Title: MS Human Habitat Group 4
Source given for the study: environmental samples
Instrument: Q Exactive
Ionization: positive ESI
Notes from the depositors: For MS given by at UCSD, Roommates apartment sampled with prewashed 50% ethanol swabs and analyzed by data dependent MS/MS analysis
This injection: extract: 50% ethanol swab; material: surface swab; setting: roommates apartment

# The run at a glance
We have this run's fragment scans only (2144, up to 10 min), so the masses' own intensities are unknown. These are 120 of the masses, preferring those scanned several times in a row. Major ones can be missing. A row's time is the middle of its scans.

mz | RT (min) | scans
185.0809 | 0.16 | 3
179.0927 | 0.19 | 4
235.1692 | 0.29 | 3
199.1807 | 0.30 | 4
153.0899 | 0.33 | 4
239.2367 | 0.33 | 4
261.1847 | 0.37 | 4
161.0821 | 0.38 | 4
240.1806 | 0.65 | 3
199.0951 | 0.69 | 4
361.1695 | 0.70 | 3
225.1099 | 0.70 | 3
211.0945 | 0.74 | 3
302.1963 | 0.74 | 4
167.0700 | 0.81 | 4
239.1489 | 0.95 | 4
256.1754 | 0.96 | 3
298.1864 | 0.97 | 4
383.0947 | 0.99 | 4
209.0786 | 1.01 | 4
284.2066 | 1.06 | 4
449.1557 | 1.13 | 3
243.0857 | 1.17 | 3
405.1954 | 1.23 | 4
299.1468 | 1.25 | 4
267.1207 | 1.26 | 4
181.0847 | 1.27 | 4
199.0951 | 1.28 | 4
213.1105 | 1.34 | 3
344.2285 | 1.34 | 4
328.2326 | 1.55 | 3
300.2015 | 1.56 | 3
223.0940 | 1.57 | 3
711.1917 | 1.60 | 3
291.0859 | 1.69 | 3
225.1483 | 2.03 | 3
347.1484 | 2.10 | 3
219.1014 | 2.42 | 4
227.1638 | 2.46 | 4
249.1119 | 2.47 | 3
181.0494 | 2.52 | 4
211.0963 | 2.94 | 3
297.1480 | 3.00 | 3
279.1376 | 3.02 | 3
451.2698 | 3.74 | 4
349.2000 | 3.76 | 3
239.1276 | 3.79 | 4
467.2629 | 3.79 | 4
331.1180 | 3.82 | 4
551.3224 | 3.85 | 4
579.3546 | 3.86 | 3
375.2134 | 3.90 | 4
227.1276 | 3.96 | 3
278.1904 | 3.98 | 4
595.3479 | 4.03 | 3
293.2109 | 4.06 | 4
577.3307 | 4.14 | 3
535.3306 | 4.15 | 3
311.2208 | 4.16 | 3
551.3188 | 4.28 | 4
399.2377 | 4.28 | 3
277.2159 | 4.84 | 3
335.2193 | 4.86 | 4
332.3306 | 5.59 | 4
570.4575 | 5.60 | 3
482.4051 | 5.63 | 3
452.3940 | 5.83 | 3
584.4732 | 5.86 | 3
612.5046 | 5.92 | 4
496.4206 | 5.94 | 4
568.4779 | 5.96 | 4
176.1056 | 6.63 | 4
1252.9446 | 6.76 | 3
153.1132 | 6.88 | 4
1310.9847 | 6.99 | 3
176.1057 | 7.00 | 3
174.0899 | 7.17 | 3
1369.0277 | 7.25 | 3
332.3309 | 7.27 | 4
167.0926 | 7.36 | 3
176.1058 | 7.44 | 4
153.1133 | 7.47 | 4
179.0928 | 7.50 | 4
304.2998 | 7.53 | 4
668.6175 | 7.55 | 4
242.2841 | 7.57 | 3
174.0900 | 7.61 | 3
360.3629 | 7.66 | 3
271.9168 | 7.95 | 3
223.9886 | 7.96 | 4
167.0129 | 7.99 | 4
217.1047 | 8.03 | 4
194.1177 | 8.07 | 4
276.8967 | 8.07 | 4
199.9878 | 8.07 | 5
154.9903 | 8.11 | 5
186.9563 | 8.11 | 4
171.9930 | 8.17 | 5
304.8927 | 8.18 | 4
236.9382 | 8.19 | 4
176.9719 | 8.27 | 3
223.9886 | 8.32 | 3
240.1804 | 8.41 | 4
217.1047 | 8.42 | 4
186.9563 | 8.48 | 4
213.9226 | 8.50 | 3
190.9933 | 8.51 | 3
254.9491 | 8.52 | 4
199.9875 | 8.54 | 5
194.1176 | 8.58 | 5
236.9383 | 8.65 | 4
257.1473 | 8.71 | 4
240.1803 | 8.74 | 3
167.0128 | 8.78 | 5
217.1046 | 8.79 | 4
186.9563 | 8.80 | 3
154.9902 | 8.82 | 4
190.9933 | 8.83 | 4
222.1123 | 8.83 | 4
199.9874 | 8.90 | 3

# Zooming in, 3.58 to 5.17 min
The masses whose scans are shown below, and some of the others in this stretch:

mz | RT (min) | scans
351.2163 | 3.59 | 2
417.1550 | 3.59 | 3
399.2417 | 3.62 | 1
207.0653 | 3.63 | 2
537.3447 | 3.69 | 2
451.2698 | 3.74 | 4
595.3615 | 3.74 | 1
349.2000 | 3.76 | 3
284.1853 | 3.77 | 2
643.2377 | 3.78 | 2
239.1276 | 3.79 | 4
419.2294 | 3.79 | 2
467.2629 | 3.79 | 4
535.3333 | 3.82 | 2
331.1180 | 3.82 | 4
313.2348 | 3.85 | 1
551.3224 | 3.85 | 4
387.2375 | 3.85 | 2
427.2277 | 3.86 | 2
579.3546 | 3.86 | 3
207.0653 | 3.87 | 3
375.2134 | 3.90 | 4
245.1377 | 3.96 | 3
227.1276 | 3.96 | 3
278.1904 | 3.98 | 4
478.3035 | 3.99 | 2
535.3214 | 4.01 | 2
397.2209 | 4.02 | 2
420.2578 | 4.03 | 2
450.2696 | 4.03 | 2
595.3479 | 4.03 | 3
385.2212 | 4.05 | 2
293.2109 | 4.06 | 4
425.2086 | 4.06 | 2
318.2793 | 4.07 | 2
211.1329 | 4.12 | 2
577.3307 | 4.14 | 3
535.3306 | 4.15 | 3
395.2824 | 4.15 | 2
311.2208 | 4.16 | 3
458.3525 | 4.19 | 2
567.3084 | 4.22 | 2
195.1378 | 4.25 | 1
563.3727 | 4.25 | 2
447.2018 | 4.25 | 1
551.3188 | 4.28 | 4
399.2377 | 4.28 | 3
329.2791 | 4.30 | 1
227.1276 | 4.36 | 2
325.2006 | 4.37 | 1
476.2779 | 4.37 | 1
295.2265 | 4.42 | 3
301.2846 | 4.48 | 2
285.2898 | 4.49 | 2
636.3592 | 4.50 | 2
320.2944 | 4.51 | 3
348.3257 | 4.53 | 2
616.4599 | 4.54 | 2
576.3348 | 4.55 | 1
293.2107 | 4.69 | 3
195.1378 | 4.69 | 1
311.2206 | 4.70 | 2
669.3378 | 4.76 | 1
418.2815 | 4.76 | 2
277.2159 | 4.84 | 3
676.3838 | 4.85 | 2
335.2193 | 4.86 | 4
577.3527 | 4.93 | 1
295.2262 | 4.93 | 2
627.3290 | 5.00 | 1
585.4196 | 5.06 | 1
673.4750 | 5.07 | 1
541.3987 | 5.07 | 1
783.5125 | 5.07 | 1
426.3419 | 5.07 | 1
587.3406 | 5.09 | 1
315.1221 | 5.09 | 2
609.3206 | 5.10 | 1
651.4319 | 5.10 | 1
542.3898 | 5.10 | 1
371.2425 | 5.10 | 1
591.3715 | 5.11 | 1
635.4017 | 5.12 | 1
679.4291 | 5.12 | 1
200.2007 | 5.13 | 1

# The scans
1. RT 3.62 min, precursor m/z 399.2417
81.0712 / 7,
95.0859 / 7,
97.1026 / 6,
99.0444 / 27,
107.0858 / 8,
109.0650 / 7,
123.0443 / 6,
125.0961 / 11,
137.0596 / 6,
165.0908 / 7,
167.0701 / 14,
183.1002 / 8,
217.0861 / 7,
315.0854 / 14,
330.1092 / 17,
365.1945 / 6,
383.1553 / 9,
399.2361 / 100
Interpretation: Fragments with one fitting formula: 125.0961 C8H13O+, 109.0650 C7H9O+, 107.0858 C8H11+, 99.0444 C5H7O2+, 95.0859 C7H11+. Formula: undetermined. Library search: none.

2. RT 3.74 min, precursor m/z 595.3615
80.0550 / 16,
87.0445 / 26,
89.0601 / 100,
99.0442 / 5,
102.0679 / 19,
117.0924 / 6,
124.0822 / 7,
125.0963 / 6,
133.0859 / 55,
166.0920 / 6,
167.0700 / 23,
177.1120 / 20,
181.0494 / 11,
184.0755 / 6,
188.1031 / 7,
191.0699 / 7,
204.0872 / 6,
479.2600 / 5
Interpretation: Fragments with one fitting formula: 125.0963 C8H13O+, 99.0442 C5H7O2+, 89.0601 C4H9O2+, 87.0445 C4H7O2+. Formula: undetermined. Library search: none.

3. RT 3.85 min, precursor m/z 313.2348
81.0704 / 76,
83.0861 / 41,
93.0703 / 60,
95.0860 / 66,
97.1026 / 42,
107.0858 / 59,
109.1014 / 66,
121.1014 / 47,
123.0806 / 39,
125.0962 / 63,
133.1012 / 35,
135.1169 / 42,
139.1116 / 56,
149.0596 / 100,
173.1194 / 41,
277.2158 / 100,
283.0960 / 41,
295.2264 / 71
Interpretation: Fragments with one fitting formula: 109.1014 C8H13+, 107.0858 C8H11+, 95.0860 C7H11+, 93.0703 C7H9+, 81.0704 C6H9+. Formula: undetermined. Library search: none.

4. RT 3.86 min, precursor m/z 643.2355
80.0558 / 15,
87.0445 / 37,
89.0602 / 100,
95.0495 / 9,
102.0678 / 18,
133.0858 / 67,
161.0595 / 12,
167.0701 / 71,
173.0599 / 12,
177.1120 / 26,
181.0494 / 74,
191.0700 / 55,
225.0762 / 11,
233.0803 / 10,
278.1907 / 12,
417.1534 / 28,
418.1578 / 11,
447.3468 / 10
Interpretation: Ion C33H39O13+, likely [M+H]+ of C33H38O13; structure open.

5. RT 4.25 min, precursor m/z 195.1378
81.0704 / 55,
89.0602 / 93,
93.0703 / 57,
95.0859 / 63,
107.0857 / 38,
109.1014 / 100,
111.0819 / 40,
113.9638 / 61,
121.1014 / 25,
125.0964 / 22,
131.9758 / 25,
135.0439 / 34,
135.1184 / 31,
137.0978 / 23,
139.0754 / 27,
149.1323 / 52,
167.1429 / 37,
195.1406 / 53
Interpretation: Precursor loses CO to 167.1429, CH2O2 to 149.1323, C4H8 to 139.0754. Fragments with one fitting formula: 109.1014 C8H13+, 95.0859 C7H11+, 93.0703 C7H9+, 89.0602 C4H9O2+, 81.0704 C6H9+. Formula: undetermined. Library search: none.

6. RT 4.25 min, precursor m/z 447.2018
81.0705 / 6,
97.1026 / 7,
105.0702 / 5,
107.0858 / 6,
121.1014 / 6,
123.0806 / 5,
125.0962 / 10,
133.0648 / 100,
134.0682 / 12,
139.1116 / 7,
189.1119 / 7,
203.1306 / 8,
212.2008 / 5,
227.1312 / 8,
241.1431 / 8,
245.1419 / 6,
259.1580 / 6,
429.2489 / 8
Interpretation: Ion formula probably C24H31O8+. This scan alone may not settle the call.

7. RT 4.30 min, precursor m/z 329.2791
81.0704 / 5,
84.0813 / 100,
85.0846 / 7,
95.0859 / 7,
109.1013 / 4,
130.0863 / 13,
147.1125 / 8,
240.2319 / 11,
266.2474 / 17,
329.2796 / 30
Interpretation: Level 3: related to FA 14:1 amide of lysine, with -C2H2 (-26.0157 Da). Likely C18H36N2O3, observed as [M+H]+. The scaffold is a hypothesis.

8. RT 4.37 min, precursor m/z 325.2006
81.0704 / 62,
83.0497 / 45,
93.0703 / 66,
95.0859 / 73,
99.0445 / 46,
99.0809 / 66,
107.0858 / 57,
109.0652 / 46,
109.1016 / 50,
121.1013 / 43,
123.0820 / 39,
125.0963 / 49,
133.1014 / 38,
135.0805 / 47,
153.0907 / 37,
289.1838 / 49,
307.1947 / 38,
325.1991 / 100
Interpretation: Composition C18H29O5+; not identified further.

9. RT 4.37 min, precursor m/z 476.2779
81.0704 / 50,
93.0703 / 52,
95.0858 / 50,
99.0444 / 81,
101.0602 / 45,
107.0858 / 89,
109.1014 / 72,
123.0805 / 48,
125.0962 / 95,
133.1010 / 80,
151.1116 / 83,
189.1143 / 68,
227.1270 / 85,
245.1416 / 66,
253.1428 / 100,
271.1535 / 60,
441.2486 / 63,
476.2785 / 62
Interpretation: Fragments with one fitting formula: 151.1116 C10H15O+, 125.0962 C8H13O+, 109.1014 C8H13+, 107.0858 C8H11+, 99.0444 C5H7O2+. Formula candidates: C23H43NO7P+, score 0.27. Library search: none.

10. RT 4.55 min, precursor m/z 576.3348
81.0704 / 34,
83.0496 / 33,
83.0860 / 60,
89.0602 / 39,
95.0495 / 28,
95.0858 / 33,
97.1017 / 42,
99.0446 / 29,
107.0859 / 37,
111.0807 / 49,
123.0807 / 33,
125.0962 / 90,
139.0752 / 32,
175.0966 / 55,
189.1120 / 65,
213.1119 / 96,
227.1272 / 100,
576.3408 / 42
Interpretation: Fragments with one fitting formula: 125.0962 C8H13O+, 111.0807 C7H11O+, 97.1017 C7H13+, 89.0602 C4H9O2+, 83.0860 C6H11+. Formula candidates: C28H50NO11+, score 0.19. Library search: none.

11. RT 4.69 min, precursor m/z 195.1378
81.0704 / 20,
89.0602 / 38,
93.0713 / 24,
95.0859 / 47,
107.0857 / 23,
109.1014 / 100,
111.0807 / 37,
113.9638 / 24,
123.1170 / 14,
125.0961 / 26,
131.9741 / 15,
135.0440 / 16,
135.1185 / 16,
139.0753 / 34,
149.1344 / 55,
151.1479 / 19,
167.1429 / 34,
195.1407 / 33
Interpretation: Precursor loses CO to 167.1429, CO2 to 151.1479, C4H8 to 139.0753. Ion C12H19O2+, likely [M+H]+ of C12H18O2; structure open.

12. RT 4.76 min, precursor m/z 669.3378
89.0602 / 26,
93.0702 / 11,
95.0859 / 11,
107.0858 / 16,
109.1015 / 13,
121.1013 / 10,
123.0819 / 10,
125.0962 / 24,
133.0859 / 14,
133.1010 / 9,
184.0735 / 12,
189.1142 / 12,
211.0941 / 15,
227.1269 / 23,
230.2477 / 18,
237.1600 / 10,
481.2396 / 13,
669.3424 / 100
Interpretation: Fragments with one fitting formula: 125.0962 C8H13O+, 109.1015 C8H13+, 107.0858 C8H11+, 93.0702 C7H9+, 89.0602 C4H9O2+. Formula: undetermined. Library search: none.

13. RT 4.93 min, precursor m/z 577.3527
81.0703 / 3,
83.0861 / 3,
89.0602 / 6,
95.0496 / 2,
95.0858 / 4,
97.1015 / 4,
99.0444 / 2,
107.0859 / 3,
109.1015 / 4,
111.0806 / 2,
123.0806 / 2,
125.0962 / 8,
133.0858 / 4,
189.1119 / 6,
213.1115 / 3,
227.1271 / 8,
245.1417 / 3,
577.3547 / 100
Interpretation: Tentatively CCCCCCCCC(=O)OCCOCCOCCOCCOCCOCCOCCOCCOCCO (C27H54O11, [M+Na]+). Another ion of the same compound would help confirm this.

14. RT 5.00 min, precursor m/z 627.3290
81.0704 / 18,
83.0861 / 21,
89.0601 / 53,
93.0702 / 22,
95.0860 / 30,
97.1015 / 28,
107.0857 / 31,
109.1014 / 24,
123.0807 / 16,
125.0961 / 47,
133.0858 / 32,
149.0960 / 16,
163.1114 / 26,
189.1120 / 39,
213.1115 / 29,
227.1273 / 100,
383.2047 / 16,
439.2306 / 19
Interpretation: Fragments with one fitting formula: 125.0961 C8H13O+, 107.0857 C8H11+, 97.1015 C7H13+, 95.0860 C7H11+, 89.0601 C4H9O2+. Formula: undetermined. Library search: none.

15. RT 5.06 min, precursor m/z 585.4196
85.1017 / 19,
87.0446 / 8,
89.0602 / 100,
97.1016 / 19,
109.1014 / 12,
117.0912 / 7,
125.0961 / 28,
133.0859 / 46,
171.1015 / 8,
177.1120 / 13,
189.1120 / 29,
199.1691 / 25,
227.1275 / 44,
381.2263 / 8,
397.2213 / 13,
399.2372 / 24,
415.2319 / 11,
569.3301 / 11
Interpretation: Ion C29H61O11+, likely [M+H]+ of C29H60O11; structure open.
Structure candidates for C29H60O11 [M+H]+, most likely first:
- CCCCCCCCCOCCOCCOCCOCCOCCOCCOCCOCCOCCOCCO (0.34)
- none of these (0.66)

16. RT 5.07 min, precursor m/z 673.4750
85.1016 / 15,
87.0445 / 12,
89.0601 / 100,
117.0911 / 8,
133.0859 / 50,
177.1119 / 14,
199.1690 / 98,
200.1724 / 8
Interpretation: Ion formula probably C33H69O13+. This scan alone may not settle the call.
Structure candidates for C33H68O13 [M+H]+, most likely first:
- CCCCCCCCCOCCOCCOCCOCCOCCOCCOCCOCCOCCOCCOCCOCCO (0.26)
- none of these (0.74)

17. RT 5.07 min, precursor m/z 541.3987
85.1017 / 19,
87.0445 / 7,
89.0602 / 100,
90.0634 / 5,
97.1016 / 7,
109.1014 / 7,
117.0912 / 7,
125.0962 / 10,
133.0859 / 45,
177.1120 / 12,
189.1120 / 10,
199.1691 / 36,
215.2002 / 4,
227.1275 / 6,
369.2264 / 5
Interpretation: Fragments with one fitting formula: 125.0962 C8H13O+, 109.1014 C8H13+, 97.1016 C7H13+, 89.0602 C4H9O2+, 85.1017 C6H13+. Formula: undetermined. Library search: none.

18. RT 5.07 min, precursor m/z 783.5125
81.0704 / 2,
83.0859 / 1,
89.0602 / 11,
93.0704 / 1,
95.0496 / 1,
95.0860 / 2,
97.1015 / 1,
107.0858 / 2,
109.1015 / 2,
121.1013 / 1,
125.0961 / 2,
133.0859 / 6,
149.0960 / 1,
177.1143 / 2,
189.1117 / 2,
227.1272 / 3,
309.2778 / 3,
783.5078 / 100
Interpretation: Fragments with one fitting formula: 125.0961 C8H13O+, 109.1015 C8H13+, 107.0858 C8H11+, 89.0602 C4H9O2+, 81.0704 C6H9+. Formula: undetermined. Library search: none.

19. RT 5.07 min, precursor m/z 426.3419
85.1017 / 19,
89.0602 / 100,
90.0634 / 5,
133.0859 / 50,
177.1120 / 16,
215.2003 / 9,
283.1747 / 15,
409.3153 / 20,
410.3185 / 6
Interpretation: Precursor loses NH3 to 409.3153. Tentatively CCCCCCCCCOCCOCCOCCOCCOCCOCCO (C21H44O7, [M+NH4]+). Class: Organooxygen compounds.
Structure candidates for C21H44O7 [M+NH4]+, most likely first:
- CCCCCCCCCOCCOCCOCCOCCOCCOCCO (0.66)
- none of these (0.34)

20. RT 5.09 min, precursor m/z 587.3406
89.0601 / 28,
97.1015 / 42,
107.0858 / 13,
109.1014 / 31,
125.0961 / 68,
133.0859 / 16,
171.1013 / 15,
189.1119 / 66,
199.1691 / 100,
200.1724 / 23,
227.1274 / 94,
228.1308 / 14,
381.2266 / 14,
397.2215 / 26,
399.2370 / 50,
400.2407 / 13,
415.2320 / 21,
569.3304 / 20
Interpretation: Precursor loses H2O to 569.3304. Ion formula probably C30H51O11+.

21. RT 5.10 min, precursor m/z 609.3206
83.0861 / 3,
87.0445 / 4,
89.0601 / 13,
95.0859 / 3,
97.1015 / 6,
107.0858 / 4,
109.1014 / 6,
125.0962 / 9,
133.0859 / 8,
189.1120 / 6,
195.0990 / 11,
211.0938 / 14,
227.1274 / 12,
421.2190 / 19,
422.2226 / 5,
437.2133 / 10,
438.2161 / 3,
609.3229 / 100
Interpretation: Ion formula probably C30H50NaO11+.

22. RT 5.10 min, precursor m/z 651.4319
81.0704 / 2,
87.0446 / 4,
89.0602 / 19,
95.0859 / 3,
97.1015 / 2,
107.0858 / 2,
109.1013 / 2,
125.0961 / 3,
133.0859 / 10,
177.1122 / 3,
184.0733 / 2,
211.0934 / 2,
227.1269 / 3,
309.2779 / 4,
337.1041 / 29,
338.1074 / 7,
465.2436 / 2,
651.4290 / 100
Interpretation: Ion formula probably C31H64NaO12+. Another ion of the same compound would help confirm this.

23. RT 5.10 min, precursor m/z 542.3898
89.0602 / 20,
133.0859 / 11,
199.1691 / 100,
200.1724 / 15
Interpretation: Likely CCCCCCCCCC(=O)OCCOCCOCCOCCOCCOCCOCCOCCO (C26H52O10, [M+NH4]+).
Structure candidates for C26H52O10 [M+NH4]+, most likely first:
- CCCCCCCCCC(=O)OCCOCCOCCOCCOCCOCCOCCOCCO (0.71)
- none of these (0.29)

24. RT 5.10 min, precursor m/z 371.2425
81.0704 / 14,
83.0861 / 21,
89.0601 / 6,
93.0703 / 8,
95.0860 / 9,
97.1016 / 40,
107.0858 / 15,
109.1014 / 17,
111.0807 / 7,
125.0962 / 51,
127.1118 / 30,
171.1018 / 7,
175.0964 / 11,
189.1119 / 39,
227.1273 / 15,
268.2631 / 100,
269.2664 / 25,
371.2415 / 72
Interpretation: Ion C20H35O6+, likely [M+H]+ of C20H34O6; structure open.

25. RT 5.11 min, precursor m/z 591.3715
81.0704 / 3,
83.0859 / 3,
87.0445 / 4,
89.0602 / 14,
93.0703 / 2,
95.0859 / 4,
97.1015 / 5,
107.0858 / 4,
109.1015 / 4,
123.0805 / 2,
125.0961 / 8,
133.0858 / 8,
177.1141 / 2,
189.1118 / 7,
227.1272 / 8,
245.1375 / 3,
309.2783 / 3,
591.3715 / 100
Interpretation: Tentatively CCCCCCCCCC(=O)OCCOCCOCCOCCOCCOCCOCCOCCOCCO (C28H56O11, [M+Na]+). Another ion of the same compound would help confirm this.

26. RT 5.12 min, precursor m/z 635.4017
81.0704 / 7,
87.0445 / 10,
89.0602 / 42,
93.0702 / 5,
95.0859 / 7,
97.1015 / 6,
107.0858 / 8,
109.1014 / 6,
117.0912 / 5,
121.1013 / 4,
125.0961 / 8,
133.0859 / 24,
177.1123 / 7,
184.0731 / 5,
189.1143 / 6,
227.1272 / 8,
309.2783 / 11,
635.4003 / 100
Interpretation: Fragments with one fitting formula: 125.0961 C8H13O+, 107.0858 C8H11+, 95.0859 C7H11+, 89.0602 C4H9O2+, 87.0445 C4H7O2+. Formula candidates: C32H59O12+, score 0.16. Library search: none.

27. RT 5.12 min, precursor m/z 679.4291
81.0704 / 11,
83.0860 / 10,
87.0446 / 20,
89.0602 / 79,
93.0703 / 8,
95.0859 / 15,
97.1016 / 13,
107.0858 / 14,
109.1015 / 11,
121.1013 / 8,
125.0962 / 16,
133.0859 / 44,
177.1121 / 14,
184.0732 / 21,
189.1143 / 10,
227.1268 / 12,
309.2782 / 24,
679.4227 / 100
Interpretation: Fragments with one fitting formula: 125.0962 C8H13O+, 107.0858 C8H11+, 95.0859 C7H11+, 89.0602 C4H9O2+, 87.0446 C4H7O2+. Formula: undetermined. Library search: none.

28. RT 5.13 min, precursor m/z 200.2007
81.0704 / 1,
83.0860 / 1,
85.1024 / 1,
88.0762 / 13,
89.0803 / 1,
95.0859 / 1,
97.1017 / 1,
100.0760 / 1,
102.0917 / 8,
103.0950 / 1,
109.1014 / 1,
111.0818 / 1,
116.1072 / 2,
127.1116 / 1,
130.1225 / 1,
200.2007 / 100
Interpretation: Likely Dodecanamide, CCCCCCCCCCCC(N)=O or a close isomer (C12H25NO, [M+H]+).

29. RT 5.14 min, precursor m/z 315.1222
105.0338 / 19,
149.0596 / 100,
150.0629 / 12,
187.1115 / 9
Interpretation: Likely Diethylene glycol dibenzoate, O=C(OCCOCCOC(=O)c1ccccc1)c1ccccc1 or a close isomer (C18H18O5, [M+H]+).
Structure candidates for C18H18O5 [M+H]+, most likely first:
- Diethylene glycol dibenzoate, O=C(OCCOCCOC(=O)c1ccccc1)c1ccccc1 (0.42)
- none of these (0.58)

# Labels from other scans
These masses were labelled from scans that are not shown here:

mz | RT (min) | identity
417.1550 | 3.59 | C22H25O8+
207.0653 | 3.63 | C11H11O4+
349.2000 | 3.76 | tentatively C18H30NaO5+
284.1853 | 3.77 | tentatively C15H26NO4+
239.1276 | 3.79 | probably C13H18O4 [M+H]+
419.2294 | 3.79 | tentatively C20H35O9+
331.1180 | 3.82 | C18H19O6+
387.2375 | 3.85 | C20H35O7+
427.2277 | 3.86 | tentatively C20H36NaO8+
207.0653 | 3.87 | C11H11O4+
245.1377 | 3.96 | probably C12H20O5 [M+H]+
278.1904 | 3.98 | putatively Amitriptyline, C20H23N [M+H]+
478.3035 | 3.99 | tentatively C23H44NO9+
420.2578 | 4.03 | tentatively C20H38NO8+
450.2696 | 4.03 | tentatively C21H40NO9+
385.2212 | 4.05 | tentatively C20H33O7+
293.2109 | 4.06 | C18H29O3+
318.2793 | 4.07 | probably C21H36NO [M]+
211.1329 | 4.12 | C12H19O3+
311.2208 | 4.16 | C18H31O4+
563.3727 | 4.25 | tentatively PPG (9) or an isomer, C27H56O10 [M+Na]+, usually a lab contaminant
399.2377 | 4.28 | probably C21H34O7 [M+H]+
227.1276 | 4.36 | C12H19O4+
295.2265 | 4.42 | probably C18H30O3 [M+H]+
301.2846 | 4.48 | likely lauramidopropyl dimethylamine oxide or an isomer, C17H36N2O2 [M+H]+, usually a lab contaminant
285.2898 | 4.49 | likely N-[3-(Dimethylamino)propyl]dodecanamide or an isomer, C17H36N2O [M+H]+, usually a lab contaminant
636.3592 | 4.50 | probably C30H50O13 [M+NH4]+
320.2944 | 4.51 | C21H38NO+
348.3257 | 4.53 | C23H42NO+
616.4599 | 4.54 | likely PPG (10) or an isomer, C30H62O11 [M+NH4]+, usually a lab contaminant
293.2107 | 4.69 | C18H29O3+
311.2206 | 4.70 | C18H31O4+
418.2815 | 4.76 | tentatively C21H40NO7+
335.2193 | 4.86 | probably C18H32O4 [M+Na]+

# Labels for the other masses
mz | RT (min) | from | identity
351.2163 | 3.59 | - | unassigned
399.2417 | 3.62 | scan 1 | unassigned
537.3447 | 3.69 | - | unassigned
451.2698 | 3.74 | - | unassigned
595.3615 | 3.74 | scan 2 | unassigned
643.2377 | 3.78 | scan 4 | probably C33H38O13 [M+H]+
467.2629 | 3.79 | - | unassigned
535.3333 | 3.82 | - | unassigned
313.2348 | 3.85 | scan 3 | unassigned
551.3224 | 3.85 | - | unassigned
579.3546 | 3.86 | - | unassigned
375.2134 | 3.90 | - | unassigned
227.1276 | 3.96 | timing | probably [M+H-H2O]+ of the molecule that gives 245.1377 (C12H20O5)
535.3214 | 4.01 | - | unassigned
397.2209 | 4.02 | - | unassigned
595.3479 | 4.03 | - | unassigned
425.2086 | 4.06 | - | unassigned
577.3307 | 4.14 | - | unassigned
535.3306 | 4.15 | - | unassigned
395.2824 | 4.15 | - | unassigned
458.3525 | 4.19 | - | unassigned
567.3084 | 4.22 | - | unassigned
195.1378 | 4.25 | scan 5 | unassigned
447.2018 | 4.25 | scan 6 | tentatively C24H31O8+
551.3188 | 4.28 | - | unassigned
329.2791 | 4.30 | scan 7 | probably C18H36N2O3 [M+H]+
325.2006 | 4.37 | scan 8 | C18H29O5+
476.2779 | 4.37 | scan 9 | unassigned
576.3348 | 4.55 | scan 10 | unassigned
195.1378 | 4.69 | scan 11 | probably C12H18O2 [M+H]+
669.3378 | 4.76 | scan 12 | unassigned
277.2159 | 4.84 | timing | probably [M+H-2H2O]+ of the molecule that gives 335.2193 (C18H32O4)
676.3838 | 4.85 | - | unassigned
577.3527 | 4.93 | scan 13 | tentatively CCCCCCCCC(=O)OCCOCCOCCOCCOCCOCCOCCOCCOCCO, C27H54O11 [M+Na]+, usually a lab contaminant
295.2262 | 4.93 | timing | probably [M+H-H2O]+ of the molecule that gives 335.2193 (C18H32O4)
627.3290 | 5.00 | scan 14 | unassigned
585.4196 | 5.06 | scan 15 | probably C29H60O11 [M+H]+
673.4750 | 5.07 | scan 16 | tentatively C33H69O13+
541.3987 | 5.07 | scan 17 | unassigned
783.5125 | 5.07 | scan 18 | unassigned
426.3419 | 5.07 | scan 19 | tentatively CCCCCCCCCOCCOCCOCCOCCOCCOCCO, C21H44O7 [M+NH4]+, usually a lab contaminant
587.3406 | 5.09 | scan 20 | tentatively C30H51O11+
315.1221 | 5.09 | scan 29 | likely Diethylene glycol dibenzoate or an isomer, C18H18O5 [M+H]+, usually a lab contaminant
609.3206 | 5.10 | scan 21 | tentatively C30H50NaO11+
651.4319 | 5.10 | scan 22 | tentatively C31H64NaO12+
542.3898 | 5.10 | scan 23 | likely CCCCCCCCCC(=O)OCCOCCOCCOCCOCCOCCOCCOCCO, C26H52O10 [M+NH4]+, usually a lab contaminant
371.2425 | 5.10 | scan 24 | probably C20H34O6 [M+H]+
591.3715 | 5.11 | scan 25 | tentatively CCCCCCCCCC(=O)OCCOCCOCCOCCOCCOCCOCCOCCOCCO, C28H56O11 [M+Na]+, usually a lab contaminant
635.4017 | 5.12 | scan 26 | unassigned
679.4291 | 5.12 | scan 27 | unassigned
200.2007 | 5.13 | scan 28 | likely Dodecanamide or an isomer, C12H25NO [M+H]+, usually a lab contaminant

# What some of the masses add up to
- At 3.96 min, 2 masses probably come from one molecule, C12H20O5: 245.1377 [M+H]+ and 227.1276 [M+H-H2O]+.
- At 4.86 min, 3 masses probably come from one molecule, C18H32O4: 335.2193 [M+Na]+, 295.2262 [M+H-H2O]+ and 277.2159 [M+H-2H2O]+.